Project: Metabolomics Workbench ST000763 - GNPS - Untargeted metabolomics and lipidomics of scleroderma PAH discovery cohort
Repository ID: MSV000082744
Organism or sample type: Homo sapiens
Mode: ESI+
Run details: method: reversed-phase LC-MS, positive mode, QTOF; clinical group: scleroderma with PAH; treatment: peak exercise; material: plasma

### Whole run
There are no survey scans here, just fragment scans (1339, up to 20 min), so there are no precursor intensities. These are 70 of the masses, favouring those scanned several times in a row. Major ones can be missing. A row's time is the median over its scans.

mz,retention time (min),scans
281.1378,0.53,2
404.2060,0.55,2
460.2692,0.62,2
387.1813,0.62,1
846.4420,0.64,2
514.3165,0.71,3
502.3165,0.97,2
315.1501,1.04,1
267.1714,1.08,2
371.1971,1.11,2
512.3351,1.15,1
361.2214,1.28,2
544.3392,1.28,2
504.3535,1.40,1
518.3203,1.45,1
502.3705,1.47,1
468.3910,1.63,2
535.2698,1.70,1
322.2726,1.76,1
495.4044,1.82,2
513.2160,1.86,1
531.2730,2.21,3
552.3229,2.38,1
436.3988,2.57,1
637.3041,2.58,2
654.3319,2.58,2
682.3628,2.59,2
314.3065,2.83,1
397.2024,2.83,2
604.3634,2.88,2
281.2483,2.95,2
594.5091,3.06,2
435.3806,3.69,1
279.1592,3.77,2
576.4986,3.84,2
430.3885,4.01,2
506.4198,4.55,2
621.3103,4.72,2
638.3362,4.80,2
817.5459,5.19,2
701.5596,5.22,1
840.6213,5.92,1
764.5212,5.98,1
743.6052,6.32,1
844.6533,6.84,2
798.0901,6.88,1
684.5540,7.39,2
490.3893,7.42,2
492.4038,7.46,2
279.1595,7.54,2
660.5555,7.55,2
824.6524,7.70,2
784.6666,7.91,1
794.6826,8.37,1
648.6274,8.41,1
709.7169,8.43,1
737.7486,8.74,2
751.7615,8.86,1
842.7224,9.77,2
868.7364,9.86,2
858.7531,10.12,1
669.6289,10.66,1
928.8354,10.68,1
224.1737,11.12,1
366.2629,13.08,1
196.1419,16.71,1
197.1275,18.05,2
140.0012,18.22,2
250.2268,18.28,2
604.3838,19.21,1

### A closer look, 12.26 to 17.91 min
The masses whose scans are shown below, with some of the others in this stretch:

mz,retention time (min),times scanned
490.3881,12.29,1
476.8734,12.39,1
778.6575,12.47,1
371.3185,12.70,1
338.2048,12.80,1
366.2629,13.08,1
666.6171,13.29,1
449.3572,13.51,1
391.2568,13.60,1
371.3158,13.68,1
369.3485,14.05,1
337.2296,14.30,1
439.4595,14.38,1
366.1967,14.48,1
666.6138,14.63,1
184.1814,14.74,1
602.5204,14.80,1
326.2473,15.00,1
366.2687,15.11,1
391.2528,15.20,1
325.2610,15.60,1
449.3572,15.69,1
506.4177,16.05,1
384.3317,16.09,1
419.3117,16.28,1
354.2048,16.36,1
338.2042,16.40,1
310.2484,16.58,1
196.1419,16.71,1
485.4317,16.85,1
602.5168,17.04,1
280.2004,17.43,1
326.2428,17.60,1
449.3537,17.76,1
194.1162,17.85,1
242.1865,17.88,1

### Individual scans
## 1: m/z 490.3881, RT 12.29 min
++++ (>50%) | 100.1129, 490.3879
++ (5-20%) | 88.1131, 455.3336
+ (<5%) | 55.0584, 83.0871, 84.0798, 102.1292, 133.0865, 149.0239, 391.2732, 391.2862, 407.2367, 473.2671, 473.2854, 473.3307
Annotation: Ion C30H52NO4+, likely [M+H]+ of C30H51NO4; structure open.
Fragment ions: 490.3879: C30H52NO4+ (precursor) | 149.0239: C8H5O3+ | 100.1129: C6H14N+ | 88.1131: C5H14N+

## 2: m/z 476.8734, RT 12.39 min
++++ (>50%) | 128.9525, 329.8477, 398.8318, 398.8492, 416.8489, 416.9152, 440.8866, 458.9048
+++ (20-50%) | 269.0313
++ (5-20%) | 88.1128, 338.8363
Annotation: Reads as inorganic or metal-containing ion.

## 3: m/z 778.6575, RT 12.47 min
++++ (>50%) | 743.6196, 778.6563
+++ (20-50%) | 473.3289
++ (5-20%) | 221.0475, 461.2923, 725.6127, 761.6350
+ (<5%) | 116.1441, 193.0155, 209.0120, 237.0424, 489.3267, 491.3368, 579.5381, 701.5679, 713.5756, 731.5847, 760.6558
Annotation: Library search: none. Formula: undetermined. Losses from the precursor: NH3 to 761.6350. By mass alone: 116.1441 C7H18N+.

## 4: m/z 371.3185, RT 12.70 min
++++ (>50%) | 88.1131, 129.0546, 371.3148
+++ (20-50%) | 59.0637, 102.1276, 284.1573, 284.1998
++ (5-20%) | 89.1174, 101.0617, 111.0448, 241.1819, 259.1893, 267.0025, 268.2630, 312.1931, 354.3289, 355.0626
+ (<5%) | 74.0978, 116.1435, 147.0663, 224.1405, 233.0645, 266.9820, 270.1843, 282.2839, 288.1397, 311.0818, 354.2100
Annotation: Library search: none. Formula: undetermined. By mass alone: 111.0448 C6H7O2+, 102.1276 C6H16N+, 88.1131 C5H14N+.

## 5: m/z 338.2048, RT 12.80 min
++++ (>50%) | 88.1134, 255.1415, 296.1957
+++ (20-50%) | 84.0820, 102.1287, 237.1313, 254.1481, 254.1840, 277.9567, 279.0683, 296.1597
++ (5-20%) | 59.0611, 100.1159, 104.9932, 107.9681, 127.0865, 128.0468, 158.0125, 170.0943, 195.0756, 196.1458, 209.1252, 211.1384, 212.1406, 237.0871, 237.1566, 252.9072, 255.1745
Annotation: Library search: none. Formula: undetermined. Losses from the precursor: C2H2O to 296.1957, C3H6 to 296.1597. By mass alone: 102.1287 C6H16N+, 88.1134 C5H14N+, 84.0820 C5H10N+, 59.0611 C2H7N2+.

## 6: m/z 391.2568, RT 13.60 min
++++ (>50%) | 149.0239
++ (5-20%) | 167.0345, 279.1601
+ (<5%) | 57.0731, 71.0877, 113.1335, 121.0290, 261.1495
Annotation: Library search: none. Tentative formulas, best first: C22H35N2O4+ 0.20.

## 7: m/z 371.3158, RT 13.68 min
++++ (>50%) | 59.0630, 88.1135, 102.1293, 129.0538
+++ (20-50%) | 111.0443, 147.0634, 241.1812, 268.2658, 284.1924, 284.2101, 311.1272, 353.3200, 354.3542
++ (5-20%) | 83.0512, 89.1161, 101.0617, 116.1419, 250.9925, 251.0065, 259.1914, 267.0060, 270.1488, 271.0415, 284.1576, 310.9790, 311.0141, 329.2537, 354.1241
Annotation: Best ion formula, uncertain: C22H43O4+. A better scan would help confirm this.

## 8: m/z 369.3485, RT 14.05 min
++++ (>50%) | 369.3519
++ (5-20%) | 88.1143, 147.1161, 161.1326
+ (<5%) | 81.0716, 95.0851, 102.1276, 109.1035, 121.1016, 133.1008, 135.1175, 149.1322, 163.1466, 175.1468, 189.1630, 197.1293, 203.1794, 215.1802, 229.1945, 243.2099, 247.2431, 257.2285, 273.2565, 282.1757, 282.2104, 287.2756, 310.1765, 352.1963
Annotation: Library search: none. Formula: undetermined. By mass alone: 161.1326 C12H17+, 135.1175 C10H15+, 121.1016 C9H13+, 102.1276 C6H16N+, 95.0851 C7H11+.

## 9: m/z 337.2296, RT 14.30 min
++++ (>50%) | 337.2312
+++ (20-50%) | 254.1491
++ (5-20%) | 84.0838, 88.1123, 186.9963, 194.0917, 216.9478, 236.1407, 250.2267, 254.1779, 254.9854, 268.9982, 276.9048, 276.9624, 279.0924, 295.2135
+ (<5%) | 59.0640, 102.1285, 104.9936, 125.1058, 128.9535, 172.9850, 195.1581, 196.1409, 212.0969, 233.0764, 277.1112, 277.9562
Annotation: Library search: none. Formula: undetermined. By mass alone: 102.1285 C6H16N+, 88.1123 C5H14N+.

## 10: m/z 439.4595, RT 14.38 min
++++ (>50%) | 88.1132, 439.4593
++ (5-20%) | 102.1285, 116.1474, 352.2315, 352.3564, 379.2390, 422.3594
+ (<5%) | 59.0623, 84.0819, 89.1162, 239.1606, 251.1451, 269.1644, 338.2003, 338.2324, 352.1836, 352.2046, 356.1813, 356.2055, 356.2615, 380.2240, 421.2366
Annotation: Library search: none. Formula: undetermined. By mass alone: 102.1285 C6H16N+, 88.1132 C5H14N+.

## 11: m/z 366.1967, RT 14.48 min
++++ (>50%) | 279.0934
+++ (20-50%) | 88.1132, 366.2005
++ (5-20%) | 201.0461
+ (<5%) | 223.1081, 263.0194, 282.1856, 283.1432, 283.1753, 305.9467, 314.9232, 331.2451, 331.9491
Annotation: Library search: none. Tentative formulas, best first: C25H24N3+ 0.62. If C25H24N3+: assigned product ions: 279.0934 C20H11N2+, 88.1132 C5H14N+.

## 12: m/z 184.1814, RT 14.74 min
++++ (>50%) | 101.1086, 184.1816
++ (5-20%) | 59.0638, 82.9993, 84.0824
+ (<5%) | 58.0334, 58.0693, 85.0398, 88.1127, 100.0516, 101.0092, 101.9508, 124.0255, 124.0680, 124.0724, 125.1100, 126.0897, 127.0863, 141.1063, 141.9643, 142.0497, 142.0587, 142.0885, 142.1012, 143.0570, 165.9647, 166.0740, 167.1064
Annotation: Best ion formula, uncertain: C10H22N3+. This spectrum alone may not be enough to confirm it.
Fragment ions: 184.1816: C10H22N3+ (precursor) | 101.1086: C5H13N2+ (loss of C5H9N) | 88.1127: C5H14N+ (loss of C5H8N2)

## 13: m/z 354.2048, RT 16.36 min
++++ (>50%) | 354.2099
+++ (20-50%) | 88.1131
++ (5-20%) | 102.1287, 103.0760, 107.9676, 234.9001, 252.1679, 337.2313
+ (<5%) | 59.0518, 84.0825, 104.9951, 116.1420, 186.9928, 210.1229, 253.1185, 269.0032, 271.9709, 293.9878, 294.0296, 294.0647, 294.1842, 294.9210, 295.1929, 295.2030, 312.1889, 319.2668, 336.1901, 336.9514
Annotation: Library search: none. Formula: undetermined. By mass alone: 102.1287 C6H16N+, 88.1131 C5H14N+.

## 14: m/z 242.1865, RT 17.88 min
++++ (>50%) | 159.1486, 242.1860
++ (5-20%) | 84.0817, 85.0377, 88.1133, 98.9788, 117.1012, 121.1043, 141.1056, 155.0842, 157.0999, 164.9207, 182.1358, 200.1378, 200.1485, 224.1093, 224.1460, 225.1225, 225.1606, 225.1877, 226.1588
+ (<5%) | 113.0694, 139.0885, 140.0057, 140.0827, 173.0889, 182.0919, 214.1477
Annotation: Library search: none. Formula: undetermined. By mass alone: 88.1133 C5H14N+, 84.0817 C5H10N+.

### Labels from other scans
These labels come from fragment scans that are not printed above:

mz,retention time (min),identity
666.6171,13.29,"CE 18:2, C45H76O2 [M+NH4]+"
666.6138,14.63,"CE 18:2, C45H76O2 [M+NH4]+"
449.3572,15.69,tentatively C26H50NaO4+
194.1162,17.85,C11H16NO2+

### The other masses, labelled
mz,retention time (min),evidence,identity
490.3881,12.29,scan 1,probably C30H51NO4 [M+H]+
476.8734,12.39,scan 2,probably an inorganic or metal-containing ion
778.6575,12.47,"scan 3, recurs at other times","unknown (perhaps background, or a peak's tail)"
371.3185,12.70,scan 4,unknown
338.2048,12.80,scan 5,unknown
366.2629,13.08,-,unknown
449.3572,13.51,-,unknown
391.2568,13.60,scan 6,unknown
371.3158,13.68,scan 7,tentatively C22H43O4+
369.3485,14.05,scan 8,unknown
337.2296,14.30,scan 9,unknown
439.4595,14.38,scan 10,unknown
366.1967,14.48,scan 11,unknown
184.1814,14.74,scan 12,tentatively C10H22N3+
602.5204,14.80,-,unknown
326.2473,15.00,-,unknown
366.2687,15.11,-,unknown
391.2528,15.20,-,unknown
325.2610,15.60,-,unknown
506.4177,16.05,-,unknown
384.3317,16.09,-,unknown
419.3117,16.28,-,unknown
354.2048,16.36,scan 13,unknown
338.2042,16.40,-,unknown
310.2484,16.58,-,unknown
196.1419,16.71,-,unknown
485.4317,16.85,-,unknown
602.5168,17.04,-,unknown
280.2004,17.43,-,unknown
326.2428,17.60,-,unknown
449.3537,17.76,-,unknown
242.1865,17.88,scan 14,unknown